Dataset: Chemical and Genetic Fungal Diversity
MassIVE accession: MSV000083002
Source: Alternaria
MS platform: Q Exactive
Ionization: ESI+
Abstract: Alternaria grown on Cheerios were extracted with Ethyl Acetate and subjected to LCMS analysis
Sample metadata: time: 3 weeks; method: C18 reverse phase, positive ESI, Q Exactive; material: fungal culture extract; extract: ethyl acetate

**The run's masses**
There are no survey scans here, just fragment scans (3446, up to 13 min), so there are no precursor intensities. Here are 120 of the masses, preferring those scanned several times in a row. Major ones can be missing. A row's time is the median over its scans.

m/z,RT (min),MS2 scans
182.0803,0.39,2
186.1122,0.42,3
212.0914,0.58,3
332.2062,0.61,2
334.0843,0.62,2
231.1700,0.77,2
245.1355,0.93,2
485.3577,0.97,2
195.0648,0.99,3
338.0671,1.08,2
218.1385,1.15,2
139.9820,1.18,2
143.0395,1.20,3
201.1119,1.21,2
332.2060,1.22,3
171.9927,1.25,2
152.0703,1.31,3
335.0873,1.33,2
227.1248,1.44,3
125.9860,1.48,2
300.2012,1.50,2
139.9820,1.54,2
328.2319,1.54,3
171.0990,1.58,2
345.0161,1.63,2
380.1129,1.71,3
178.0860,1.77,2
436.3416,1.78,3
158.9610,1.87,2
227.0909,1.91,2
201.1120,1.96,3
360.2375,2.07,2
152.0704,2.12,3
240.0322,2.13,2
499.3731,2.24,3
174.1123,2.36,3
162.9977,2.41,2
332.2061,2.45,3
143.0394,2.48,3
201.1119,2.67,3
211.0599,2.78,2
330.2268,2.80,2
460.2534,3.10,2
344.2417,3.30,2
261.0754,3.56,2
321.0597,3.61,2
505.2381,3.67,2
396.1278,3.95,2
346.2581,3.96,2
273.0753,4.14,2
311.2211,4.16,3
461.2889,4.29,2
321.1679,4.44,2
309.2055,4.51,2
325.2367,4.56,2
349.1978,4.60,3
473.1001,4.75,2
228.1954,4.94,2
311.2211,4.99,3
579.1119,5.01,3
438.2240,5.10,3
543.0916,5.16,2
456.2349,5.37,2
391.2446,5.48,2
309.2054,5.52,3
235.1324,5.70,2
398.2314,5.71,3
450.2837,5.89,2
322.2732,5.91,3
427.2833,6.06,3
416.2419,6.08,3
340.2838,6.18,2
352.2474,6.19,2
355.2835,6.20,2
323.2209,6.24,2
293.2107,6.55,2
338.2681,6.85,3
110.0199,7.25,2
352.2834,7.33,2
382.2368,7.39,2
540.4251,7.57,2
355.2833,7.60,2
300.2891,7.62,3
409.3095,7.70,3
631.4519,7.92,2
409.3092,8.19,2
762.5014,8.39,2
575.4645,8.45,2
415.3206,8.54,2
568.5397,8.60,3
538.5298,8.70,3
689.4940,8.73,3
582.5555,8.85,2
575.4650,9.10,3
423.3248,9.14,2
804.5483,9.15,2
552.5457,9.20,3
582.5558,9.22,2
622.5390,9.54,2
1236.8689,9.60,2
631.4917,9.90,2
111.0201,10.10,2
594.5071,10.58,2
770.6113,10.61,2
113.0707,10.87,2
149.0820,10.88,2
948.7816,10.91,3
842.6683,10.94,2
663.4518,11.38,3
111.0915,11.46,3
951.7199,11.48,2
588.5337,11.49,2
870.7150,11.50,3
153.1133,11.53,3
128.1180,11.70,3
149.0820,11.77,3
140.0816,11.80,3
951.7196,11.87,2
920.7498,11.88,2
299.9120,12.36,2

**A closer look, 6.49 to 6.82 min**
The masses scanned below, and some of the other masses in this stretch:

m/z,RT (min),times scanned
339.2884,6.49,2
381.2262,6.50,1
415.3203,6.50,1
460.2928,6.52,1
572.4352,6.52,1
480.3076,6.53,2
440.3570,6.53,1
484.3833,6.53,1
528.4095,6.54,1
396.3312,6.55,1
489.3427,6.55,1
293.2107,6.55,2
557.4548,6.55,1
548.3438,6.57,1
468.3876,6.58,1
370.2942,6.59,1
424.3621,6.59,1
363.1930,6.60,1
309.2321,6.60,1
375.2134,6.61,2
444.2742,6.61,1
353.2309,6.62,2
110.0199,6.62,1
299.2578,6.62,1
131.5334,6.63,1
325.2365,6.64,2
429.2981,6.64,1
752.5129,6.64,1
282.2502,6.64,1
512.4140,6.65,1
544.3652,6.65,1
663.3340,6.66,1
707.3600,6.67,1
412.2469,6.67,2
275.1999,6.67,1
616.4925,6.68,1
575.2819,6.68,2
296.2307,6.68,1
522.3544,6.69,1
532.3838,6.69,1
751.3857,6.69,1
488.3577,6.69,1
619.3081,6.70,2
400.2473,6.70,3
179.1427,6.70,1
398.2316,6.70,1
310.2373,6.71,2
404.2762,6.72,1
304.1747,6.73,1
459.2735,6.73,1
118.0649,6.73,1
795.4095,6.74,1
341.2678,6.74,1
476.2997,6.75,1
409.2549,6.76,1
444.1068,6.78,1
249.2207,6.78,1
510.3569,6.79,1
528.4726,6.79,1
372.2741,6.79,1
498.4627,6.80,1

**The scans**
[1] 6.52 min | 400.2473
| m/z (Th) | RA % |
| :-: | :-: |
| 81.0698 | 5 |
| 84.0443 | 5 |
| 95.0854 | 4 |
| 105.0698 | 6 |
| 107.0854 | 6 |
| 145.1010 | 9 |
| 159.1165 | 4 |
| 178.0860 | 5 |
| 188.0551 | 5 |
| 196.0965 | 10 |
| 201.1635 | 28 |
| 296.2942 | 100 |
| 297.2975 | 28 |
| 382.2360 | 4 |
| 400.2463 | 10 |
Ion C24H34NO4+, likely [M+H]+ of C24H33NO4; structure open. Some main peaks are unassigned, so the spectrum may be mixed.

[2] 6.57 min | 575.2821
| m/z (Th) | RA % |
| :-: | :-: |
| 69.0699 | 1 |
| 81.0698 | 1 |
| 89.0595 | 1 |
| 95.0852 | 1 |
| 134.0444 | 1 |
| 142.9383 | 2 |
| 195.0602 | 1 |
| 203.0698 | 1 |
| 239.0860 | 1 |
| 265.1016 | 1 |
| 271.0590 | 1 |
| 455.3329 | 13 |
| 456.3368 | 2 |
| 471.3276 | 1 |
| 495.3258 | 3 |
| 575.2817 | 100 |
Precursor loses SO3 to 495.3258. Small ions: 95.0852 C7H11+, 81.0698 C6H9+, 69.0699 C5H9+.

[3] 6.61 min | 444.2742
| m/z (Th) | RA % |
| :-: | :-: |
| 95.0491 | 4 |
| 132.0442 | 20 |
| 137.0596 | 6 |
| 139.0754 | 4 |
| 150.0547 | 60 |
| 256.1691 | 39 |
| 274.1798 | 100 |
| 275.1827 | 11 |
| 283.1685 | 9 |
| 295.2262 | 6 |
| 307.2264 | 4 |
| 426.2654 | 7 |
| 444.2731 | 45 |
Composition C26H38NO5+; not identified further. Confidence 0.95.
Assigned peaks:
- 95.0491 = C6H7O+
- 132.0442 = C8H6NO+
- 137.0596 = C8H9O2+
- 139.0754 = C8H11O2+
- 150.0547 = C8H8NO2+
- 256.1691 = C17H22NO+ (loss of C9H16O4)
- 274.1798 = C17H24NO2+ (loss of C9H14O3)
- 283.1685 = C19H23O2+ (loss of C7H15NO3)
- 295.2262 = C18H31O3+ (loss of C8H7NO2)
- 307.2264 = C19H31O3+ (loss of C7H7NO2)
- 444.2731 = precursor

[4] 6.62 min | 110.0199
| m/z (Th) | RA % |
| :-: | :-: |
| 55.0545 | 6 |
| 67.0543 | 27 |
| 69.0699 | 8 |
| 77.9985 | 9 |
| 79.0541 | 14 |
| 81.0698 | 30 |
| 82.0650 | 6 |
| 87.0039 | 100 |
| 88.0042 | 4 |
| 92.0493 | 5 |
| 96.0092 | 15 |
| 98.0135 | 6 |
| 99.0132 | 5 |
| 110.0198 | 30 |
No annotation.

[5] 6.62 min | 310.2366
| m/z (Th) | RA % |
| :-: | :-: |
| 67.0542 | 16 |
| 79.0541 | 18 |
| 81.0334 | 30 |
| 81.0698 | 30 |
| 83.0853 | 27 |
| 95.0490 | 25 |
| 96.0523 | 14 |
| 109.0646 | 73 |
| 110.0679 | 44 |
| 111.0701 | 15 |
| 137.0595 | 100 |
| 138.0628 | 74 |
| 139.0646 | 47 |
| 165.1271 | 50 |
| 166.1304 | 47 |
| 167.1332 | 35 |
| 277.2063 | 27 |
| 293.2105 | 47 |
Ion C18H32NO3+, likely [M+NH4]+ of C18H28O3; structure open. Confidence 0.88.
Assigned peaks:
- 67.0542 = C5H7+
- 79.0541 = C6H7+
- 81.0334 = C5H5O+
- 81.0698 = C6H9+
- 83.0853 = C6H11+
- 95.0490 = C6H7O+
- 109.0646 = C7H9O+
- 137.0595 = C8H9O2+ (loss of C10H23NO)
- 165.1271 = C11H17O+ (loss of C7H15NO2)
- 293.2105 = C18H29O3+ (loss of NH3)

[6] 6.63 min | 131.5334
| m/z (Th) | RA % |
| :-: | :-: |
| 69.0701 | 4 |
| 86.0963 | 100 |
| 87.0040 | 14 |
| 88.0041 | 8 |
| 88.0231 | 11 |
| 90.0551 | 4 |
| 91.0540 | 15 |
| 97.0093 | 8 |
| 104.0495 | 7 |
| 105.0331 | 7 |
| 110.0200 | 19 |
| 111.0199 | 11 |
No confident match or formula.

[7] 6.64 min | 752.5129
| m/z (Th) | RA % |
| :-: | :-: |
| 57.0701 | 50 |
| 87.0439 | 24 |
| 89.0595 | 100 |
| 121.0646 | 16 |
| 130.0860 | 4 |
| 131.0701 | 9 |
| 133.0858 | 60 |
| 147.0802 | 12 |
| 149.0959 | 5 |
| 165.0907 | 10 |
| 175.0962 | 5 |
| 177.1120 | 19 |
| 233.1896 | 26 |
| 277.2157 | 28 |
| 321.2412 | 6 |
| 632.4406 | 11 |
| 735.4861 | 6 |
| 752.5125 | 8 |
[M+NH4]+ of C38H70O13, probably CC(C)(C)CC(C)(C)c1ccc(OCCOCCOCCOCCOCCOCCOCCOCCOCCOCCOCCOCCO)cc1. Confidence 0.74. Class: Benzene and substituted derivatives.
Possible structures for C38H70O13 [M+NH4]+ (probability):
- 0.74 CC(C)(C)CC(C)(C)c1ccc(OCCOCCOCCOCCOCCOCCOCCOCCOCCOCCOCCOCCO)cc1
- 0.04 CCCCCCCCc1ccc(OCCOCCOCCOCCOCCOCCOCCOCCOCCOCCOCCOCCO)cc1
- 0.22 other
Assigned peaks:
- 57.0701 = C4H9+ from *C(C)(C)C
- 87.0439 = C4H7O2+
- 89.0595 = C4H9O2+ from *CCOCCO
- 121.0646 = C8H9O+
- 131.0701 = C6H11O3+
- 133.0858 = C6H13O3+ from *CCOCCOCCO
- 147.0802 = C10H11O+
- 149.0959 = C10H13O+
- 165.0907 = C10H13O2+
- 175.0962 = C8H15O4+
- 177.1120 = C8H17O4+ from *CCOCCOCCOCCO
- 233.1896 = C16H25O+ from *CCOc1ccc(C(C)(C)CC(C)(C)C)cc1
- 277.2157 = C18H29O2+ from *CCOCCOc1ccc(C(C)(C)CC(C)(C)C)cc1
- 321.2412 = C20H33O3+ from *CCOCCOCCOc1ccc(C(C)(C)CC(C)(C)C)cc1
- 735.4861 = C38H71O13+ (loss of NH3)
- 752.5125 = precursor

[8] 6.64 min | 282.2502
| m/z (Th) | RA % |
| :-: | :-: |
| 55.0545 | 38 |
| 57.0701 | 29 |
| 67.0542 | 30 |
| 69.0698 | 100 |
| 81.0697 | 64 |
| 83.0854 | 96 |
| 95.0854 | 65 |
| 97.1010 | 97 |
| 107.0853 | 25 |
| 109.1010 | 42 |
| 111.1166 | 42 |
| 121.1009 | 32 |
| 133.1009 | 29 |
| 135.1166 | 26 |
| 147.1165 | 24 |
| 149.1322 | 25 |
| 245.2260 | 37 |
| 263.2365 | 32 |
Composition C18H33O2+; not identified further. The selected precursor is its M+1 isotope peak. Confidence 0.93.

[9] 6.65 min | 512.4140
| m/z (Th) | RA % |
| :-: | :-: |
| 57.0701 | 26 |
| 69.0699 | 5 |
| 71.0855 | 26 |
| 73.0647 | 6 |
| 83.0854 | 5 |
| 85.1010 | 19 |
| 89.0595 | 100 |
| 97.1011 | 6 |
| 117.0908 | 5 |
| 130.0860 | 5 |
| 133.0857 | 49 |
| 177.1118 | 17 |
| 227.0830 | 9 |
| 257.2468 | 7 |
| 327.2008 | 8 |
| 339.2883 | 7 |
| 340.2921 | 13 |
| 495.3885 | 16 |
[M+NH4]+ of C26H54O8; a weak lead is Dodecylheptaglycol, CCCCCCCCCCCCOCCOCCOCCOCCOCCOCCOCCO or something close to it. Confidence 0.52. Class: Organooxygen compounds.
Assigned peaks:
- 57.0701 = C4H9+
- 69.0699 = C5H9+
- 71.0855 = C5H11+
- 73.0647 = C4H9O+
- 83.0854 = C6H11+
- 85.1010 = C6H13+
- 89.0595 = C4H9O2+
- 97.1011 = C7H13+
- 117.0908 = C6H13O2+
- 133.0857 = C6H13O3+
- 177.1118 = C8H17O4+
- 257.2468 = C16H33O2+
- 327.2008 = C14H31O8+ (loss of C12H27N)
- 495.3885 = C26H55O8+ (loss of NH3)

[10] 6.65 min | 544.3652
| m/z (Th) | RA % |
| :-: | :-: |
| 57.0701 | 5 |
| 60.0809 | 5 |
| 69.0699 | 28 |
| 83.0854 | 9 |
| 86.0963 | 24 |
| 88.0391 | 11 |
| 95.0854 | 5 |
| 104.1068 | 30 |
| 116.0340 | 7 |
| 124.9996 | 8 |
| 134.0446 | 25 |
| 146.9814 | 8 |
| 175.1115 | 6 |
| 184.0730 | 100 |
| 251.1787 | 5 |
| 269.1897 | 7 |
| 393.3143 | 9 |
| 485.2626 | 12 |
Tentative formulas, best first: C29H54NO6S+, score 0.75. If C29H54NO6S+: fragment formulas: 393.3143 C28H41O+, 269.1897 C19H25O+, 251.1787 C19H23+, 175.1115 C12H15O+, 134.0446 C4H8NO4+, 116.0340 C4H6NO3+, 104.1068 C5H14NO+, 95.0854 C7H11+, 88.0391 C3H6NO2+, 86.0963 C5H12N+, 83.0854 C6H11+, 69.0699 C5H9+, 60.0809 C3H10N+, 57.0701 C4H9+.

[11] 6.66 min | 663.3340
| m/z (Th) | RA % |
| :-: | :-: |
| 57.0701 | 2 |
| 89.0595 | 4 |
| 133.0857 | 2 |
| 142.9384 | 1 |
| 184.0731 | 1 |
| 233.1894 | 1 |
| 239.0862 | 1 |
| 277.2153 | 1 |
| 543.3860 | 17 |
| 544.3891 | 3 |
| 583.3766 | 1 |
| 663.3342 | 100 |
Small ions: 133.0857 C6H13O3+, 89.0595 C4H9O2+, 57.0701 C4H9+. Possible markers: 89.0595 (polyethylene glycol unit).

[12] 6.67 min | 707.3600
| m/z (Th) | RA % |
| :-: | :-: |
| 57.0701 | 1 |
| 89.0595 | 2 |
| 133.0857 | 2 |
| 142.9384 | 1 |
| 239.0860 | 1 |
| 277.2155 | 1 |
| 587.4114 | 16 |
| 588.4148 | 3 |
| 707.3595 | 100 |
Small ions: 133.0857 C6H13O3+, 89.0595 C4H9O2+, 57.0701 C4H9+. Possible markers: 89.0595 (polyethylene glycol unit).

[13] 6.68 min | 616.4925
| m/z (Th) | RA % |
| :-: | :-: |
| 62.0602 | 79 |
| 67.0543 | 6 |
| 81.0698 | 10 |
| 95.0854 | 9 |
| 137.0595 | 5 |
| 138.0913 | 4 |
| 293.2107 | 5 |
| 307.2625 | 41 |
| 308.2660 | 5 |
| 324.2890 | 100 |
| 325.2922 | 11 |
Tentative formulas, best first: C38H66NO5+, score 0.89. If C38H66NO5+: assigned ions: 324.2890 C20H38NO2+, 307.2625 C20H35O2+, 293.2107 C18H29O3+, 137.0595 C8H9O2+, 95.0854 C7H11+, 81.0698 C6H9+, 67.0543 C5H7+.

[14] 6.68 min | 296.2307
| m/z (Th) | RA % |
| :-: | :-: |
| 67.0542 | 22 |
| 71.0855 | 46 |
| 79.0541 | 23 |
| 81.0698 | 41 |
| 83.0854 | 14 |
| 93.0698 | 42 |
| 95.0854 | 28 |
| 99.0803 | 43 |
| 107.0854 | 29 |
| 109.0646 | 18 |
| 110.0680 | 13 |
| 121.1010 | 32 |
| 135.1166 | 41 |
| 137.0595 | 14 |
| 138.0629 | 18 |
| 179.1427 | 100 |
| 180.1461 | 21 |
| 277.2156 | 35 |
Tentative composition C18H31O3+. The selected precursor is its M+1 isotope peak. Confidence 0.82.

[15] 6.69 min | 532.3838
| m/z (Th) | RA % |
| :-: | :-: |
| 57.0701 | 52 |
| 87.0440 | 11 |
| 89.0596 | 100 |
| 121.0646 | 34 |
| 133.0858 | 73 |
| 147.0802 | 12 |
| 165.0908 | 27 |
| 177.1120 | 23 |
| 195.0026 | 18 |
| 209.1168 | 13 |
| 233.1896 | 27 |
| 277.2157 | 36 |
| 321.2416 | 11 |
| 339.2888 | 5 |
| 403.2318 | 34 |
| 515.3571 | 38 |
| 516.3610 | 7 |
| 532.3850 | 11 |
[M+NH4]+ of C28H50O8, probably CC(C)(C)CC(C)(C)c1ccc(OCCOCCOCCOCCOCCOCCOCCO)cc1. Confidence 0.74. Class: Benzene and substituted derivatives.
Possible structures for C28H50O8 [M+NH4]+ (probability):
- 0.74 CC(C)(C)CC(C)(C)c1ccc(OCCOCCOCCOCCOCCOCCOCCO)cc1
- 0.26 other
Assigned peaks:
- 57.0701 = C4H9+ from *C(C)(C)C
- 87.0440 = C4H7O2+
- 121.0646 = C8H9O+
- 147.0802 = C10H11O+
- 165.0908 = C10H13O2+
- 209.1168 = C12H17O3+
- 233.1896 = C16H25O+ from *CCOc1ccc(C(C)(C)CC(C)(C)C)cc1
- 277.2157 = C18H29O2+ from *CCOCCOc1ccc(C(C)(C)CC(C)(C)C)cc1
- 339.2888 = C21H39O3+ (loss of C7H15NO5)
- 403.2318 = C20H35O8+ from *c1ccc(OCCOCCOCCOCCOCCOCCOCCO)cc1
- 515.3571 = C28H51O8+ (loss of NH3)
- 532.3850 = precursor

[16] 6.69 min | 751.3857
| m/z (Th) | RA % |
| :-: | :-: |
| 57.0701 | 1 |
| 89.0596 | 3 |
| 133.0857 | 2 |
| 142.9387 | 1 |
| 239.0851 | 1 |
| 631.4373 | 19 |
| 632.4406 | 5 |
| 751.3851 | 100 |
Small ions: 133.0857 C6H13O3+, 89.0596 C4H9O2+, 57.0701 C4H9+.

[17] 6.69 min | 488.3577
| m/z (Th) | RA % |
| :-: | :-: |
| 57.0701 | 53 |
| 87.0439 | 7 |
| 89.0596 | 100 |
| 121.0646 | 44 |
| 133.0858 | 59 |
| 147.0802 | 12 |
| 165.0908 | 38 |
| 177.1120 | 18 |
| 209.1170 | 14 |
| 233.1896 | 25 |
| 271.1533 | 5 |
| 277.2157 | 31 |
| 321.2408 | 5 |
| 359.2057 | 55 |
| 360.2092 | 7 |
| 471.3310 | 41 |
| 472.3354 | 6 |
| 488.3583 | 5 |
[M+NH4]+ of C26H46O7, probably CC(C)(C)CC(C)(C)c1ccc(OCCOCCOCCOCCOCCOCCO)cc1. Confidence 0.78. Class: Benzene and substituted derivatives.
Possible structures for C26H46O7 [M+NH4]+ (probability):
- 0.78 CC(C)(C)CC(C)(C)c1ccc(OCCOCCOCCOCCOCCOCCO)cc1
- 0.22 other
Assigned peaks:
- 57.0701 = C4H9+ from *C(C)(C)C
- 87.0439 = C4H7O2+
- 121.0646 = C8H9O+
- 147.0802 = C10H11O+
- 165.0908 = C10H13O2+
- 209.1170 = C12H17O3+
- 233.1896 = C16H25O+ from *CCOc1ccc(C(C)(C)CC(C)(C)C)cc1
- 271.1533 = C14H23O5+
- 359.2057 = C18H31O7+ from *c1ccc(OCCOCCOCCOCCOCCOCCO)cc1
- 471.3310 = C26H47O7+ (loss of NH3)
- 488.3583 = precursor

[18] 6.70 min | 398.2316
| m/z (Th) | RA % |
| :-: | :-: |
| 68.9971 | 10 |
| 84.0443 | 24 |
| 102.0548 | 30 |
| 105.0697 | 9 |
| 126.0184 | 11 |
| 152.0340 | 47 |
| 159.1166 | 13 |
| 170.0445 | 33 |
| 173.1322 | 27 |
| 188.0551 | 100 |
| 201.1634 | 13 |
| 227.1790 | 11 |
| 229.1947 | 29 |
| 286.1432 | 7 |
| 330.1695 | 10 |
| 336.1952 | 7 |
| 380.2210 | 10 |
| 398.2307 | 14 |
Ion C24H32NO4+, likely [M+H]+ of C24H31NO4; structure open. Confidence 0.94.
Possible structures for C24H31NO4 [M+H]+ (probability):
- 0.15 Altercrasin E, CC=CC1C=C2C=CC3CC(C)CCC3C2(C)C(=O)C12C(=O)NC(C(C)O)C2=O
- 0.10 CC=CC=CC1C=CC2CC(C)C=CC2C1(C)C(O)=C1C(=O)NC(C(C)O)C1=O (in silico)
- 0.75 other
Assigned peaks:
- 68.9971 = C3HO2+
- 84.0443 = C4H6NO+
- 102.0548 = C4H8NO2+
- 105.0697 = C8H9+
- 126.0184 = C5H4NO3+
- 152.0340 = C7H6NO3+
- 159.1166 = C12H15+
- 170.0445 = C7H8NO4+
- 173.1322 = C13H17+
- 201.1634 = C15H21+ (loss of C9H11NO4)
- 227.1790 = C17H23+ (loss of C7H9NO4)
- 229.1947 = C17H25+ (loss of C7H7NO4)
- 286.1432 = C17H20NO3+ (loss of C7H12O)
- 330.1695 = C19H24NO4+ (loss of C5H8)
- 336.1952 = C22H26NO2+ (loss of C2H6O2)
- 380.2210 = C24H30NO3+ (loss of H2O)
- 398.2307 = precursor

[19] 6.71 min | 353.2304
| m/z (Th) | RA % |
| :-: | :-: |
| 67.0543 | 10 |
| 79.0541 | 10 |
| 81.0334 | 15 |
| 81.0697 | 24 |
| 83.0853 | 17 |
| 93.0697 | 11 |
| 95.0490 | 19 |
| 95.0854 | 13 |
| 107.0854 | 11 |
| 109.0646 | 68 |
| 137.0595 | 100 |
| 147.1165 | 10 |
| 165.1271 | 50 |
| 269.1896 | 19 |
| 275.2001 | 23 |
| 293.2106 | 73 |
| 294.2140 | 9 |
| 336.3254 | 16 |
Ion C20H33O5+, likely [M+H]+ of C20H32O5; structure open. Confidence 0.84.
Assigned peaks:
- 67.0543 = C5H7+
- 79.0541 = C6H7+
- 81.0334 = C5H5O+
- 81.0697 = C6H9+
- 83.0853 = C6H11+
- 93.0697 = C7H9+
- 95.0490 = C6H7O+
- 95.0854 = C7H11+
- 107.0854 = C8H11+
- 109.0646 = C7H9O+
- 137.0595 = C8H9O2+
- 147.1165 = C11H15+
- 165.1271 = C11H17O+ (loss of C9H16O4)
- 269.1896 = C19H25O+
- 275.2001 = C18H27O2+ (loss of C2H6O3)
- 293.2106 = C18H29O3+ (loss of C2H4O2)

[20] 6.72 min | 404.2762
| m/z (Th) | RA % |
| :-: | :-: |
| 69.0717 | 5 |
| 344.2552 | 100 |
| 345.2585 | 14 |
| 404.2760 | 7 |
Composition C22H39NNaO4+; not identified further. This ion alone may not settle the call. Confidence 0.97.
Assigned peaks:
- 344.2552 = C20H35NNaO2+ (loss of C2H4O2)
- 404.2760 = precursor

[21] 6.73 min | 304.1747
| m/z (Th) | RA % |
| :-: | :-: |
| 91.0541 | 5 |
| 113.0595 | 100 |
[M+NH4]+ of C14H22O6; a weak lead is C=C(C)C(=O)OCCOCCOCCOC(=O)C(=C)C or something close to it. Confidence 0.52. Class: Carboxylic acids and derivatives.
Possible structures for C14H22O6 [M+NH4]+ (probability):
- 0.43 C=C(C)C(=O)OCCOCCOCCOC(=O)C(=C)C
- 0.57 other
Assigned peaks:
- 91.0541 = C7H7+
- 113.0595 = C6H9O2+ (loss of C8H17NO4)

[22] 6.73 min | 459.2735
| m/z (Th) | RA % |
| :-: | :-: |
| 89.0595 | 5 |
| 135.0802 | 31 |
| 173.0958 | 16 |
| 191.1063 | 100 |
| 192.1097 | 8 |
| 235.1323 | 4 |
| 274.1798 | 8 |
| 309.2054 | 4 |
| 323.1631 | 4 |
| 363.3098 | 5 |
[M+H]+ of C27H38O6, probably CCCCOCCOCC(O)COc1ccc(C(C)(C)c2ccc(OCC3CO3)cc2)cc1. Confidence 0.70. Class: Benzene and substituted derivatives.
Possible structures for C27H38O6 [M+H]+ (probability):
- 0.70 CCCCOCCOCC(O)COc1ccc(C(C)(C)c2ccc(OCC3CO3)cc2)cc1
- 0.30 other
Assigned peaks:
- 135.0802 = C9H11O+
- 173.0958 = C12H13O+
- 191.1063 = C12H15O2+ from *C(C)(C)c1ccc(OCC2CO2)cc1
- 235.1323 = C14H19O3+
- 309.2054 = C18H29O4+ from *C(C)(C)c1ccc(OCC(O)COCCOCCCC)cc1

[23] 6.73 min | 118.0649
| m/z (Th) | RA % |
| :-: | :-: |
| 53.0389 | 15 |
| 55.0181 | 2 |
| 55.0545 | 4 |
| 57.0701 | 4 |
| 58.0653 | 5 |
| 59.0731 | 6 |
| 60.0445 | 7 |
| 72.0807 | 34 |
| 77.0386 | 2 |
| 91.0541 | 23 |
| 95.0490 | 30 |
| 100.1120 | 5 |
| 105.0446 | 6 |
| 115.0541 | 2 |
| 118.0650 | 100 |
Tentative composition C8H8N+.

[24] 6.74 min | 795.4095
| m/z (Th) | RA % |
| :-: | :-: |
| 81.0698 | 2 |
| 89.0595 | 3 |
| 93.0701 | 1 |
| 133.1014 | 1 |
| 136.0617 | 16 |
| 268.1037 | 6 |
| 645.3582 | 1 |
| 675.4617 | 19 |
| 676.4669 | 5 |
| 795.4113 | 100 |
Small ions: 136.0617 C5H6N5+, 89.0595 C4H9O2+, 81.0698 C6H9+. Possible markers: 136.0617 (protonated adenine), 89.0595 (polyethylene glycol unit).

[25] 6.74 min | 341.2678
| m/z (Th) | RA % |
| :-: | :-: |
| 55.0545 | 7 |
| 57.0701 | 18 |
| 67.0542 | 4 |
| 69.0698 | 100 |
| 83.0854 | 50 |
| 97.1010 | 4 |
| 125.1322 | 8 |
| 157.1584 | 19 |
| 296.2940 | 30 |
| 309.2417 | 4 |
Ion C20H37O4+, likely [M+H]+ of C20H36O4; structure open. Confidence 0.80.
Assigned peaks:
- 55.0545 = C4H7+
- 57.0701 = C4H9+
- 67.0542 = C5H7+
- 69.0698 = C5H9+
- 83.0854 = C6H11+
- 97.1010 = C7H13+
- 125.1322 = C9H17+
- 157.1584 = C10H21O+ (loss of C10H16O3)
- 309.2417 = C19H33O3+ (loss of CH4O)

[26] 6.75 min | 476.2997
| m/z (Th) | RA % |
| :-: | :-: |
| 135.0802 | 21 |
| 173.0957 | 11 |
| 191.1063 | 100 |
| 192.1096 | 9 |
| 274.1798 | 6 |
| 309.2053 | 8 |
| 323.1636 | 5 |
Elutes with scan 22, and the two masses fit one molecule, C27H38O6, as [M+H]+ there and [M+NH4]+ here. [M+NH4]+ of C27H38O6, probably CCCCOCCOCC(O)COc1ccc(C(C)(C)c2ccc(OCC3CO3)cc2)cc1. Confidence 0.78. Class: Benzene and substituted derivatives.
Possible structures for C27H38O6 [M+NH4]+ (probability):
- 0.78 CCCCOCCOCC(O)COc1ccc(C(C)(C)c2ccc(OCC3CO3)cc2)cc1
- 0.22 other
Assigned peaks:
- 135.0802 = C9H11O+
- 173.0957 = C12H13O+
- 191.1063 = C12H15O2+ from *C(C)(C)c1ccc(OCC2CO2)cc1
- 274.1798 = C17H24NO2+
- 309.2053 = C18H29O4+ from *C(C)(C)c1ccc(OCC(O)COCCOCCCC)cc1

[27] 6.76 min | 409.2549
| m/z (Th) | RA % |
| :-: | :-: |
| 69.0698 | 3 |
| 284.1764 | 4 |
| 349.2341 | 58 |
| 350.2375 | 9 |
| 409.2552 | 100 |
Ion C21H38NaO6+, likely [M+Na]+ of C21H38O6; structure open. Confidence 0.96.
Possible structures for C21H38O6 [M+Na]+ (probability):
- 0.05 CCCCCC1OC(C(CCCCCCCC(=O)OC)OC(C)=O)CC1O
- 0.05 8-acetyloxy-2,2,14,14-tetramethylpentadecanedioic acid, CC(=O)OC(CCCCCC(C)(C)C(=O)O)CCCCCC(C)(C)C(=O)O
- 0.90 other
Assigned peaks:
- 69.0698 = C5H9+
- 349.2341 = C19H34NaO4+ (loss of C2H4O2)
- 409.2552 = precursor

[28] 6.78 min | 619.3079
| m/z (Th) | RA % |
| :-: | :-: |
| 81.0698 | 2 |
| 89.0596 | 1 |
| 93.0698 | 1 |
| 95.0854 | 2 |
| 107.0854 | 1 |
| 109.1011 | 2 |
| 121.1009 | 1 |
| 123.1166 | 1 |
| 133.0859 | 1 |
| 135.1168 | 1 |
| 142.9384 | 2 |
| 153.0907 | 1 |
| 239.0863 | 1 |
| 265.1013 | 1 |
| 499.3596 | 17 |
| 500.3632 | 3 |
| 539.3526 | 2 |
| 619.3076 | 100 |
Tentative composition C28H52KO12+. This ion alone may not settle the call.

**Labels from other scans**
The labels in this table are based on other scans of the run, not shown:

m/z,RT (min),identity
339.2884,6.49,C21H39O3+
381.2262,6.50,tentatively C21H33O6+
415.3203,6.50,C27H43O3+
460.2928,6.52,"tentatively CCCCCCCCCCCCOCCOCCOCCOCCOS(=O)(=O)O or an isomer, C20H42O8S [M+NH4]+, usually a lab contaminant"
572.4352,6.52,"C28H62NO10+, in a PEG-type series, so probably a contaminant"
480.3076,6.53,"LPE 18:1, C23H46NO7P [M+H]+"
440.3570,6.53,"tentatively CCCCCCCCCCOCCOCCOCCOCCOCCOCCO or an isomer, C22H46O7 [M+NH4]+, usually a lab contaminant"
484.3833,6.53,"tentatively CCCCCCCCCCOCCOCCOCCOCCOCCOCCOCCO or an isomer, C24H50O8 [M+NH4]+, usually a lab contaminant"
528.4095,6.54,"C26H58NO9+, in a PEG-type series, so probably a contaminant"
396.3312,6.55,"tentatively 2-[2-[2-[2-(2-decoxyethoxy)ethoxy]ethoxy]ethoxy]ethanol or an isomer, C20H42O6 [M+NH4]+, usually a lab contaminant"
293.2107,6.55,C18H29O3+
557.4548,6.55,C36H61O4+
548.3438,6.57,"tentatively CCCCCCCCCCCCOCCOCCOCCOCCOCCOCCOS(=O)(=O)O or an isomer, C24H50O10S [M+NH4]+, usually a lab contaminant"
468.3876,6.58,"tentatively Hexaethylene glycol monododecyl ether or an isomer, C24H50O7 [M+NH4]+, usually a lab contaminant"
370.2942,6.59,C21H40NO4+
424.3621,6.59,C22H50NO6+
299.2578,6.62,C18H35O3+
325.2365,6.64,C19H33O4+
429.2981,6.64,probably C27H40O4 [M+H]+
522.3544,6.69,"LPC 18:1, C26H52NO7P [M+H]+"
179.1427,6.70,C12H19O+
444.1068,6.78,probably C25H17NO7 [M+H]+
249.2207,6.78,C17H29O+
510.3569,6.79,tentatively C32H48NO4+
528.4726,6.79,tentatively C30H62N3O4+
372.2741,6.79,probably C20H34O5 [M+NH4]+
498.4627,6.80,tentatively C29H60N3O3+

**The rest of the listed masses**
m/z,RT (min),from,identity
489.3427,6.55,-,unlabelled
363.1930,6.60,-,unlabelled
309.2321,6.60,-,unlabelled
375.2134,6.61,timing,probably [M+Na]+ of the molecule that gives 353.2309 (C20H32O5)
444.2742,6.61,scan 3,C26H38NO5+
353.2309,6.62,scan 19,probably C20H32O5 [M+H]+
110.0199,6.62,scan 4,unlabelled
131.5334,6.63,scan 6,unlabelled
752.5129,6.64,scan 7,"likely CC(C)(C)CC(C)(C)c1ccc(OCCOCCOCCOCCOCCOCCOCCOCCOCCOCCOCCOCCO)cc1, C38H70O13 [M+NH4]+, usually a lab contaminant"
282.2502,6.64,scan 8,perhaps an isotope peak of C18H33O2+
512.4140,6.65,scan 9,"tentatively Dodecylheptaglycol or an isomer, C26H54O8 [M+NH4]+, usually a lab contaminant"
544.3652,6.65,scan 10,unlabelled
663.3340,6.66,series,"probably a PEG-type polymer or detergent, one of a series 44.026 Da apart in neutral mass"
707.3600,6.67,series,"probably a PEG-type polymer or detergent, one of a series 44.026 Da apart in neutral mass"
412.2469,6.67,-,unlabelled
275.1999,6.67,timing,probably [M+H-H2O]+ of the molecule that gives 310.2373 (C18H28O3)
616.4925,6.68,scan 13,unlabelled
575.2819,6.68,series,"probably a PEG-type polymer or detergent, one of a series 44.026 Da apart in neutral mass"
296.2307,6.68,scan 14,perhaps an isotope peak of C18H31O3+
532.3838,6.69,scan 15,"likely CC(C)(C)CC(C)(C)c1ccc(OCCOCCOCCOCCOCCOCCOCCO)cc1, C28H50O8 [M+NH4]+, usually a lab contaminant"
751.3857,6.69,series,"probably a PEG-type polymer or detergent, one of a series 44.026 Da apart in neutral mass"
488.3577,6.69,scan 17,"likely CC(C)(C)CC(C)(C)c1ccc(OCCOCCOCCOCCOCCOCCO)cc1, C26H46O7 [M+NH4]+, usually a lab contaminant"
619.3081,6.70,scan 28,"tentatively C28H52KO12+, in a PEG-type series, so probably a contaminant"
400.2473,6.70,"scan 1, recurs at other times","probably C24H33NO4 [M+H]+ (the spectrum may be mixed) (perhaps background, or a peak's tail)"
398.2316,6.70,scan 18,probably C24H31NO4 [M+H]+
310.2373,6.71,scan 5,probably C18H28O3 [M+NH4]+
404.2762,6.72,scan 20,probably C22H39NNaO4+
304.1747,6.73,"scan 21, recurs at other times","tentatively C=C(C)C(=O)OCCOCCOCCOC(=O)C(=C)C or an isomer, C14H22O6 [M+NH4]+, usually a lab contaminant (perhaps background, or a peak's tail)"
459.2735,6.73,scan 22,"likely CCCCOCCOCC(O)COc1ccc(C(C)(C)c2ccc(OCC3CO3)cc2)cc1, C27H38O6 [M+H]+, usually a lab contaminant"
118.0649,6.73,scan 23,tentatively C8H8N+
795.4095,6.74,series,"probably a PEG-type polymer or detergent, one of a series 44.026 Da apart in neutral mass"
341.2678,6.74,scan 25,probably C20H36O4 [M+H]+
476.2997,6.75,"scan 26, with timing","probably [M+NH4]+ of the molecule that gives 459.2735 (C27H38O6), usually a lab contaminant"
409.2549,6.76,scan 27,probably C21H38O6 [M+Na]+

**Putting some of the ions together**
- At 6.62 min, 2 masses probably come from one molecule, C20H32O5: 353.2309 [M+H]+ and 375.2134 [M+Na]+.
- At 6.71 min, 2 masses probably come from one molecule, C18H28O3: 310.2373 [M+NH4]+ and 275.1999 [M+H-H2O]+.
- At 6.73 min, 2 masses probably come from one molecule, likely CCCCOCCOCC(O)COc1ccc(C(C)(C)c2ccc(OCC3CO3)cc2)cc1 (C27H38O6), usually a lab contaminant: 459.2735 [M+H]+ and 476.2997 [M+NH4]+.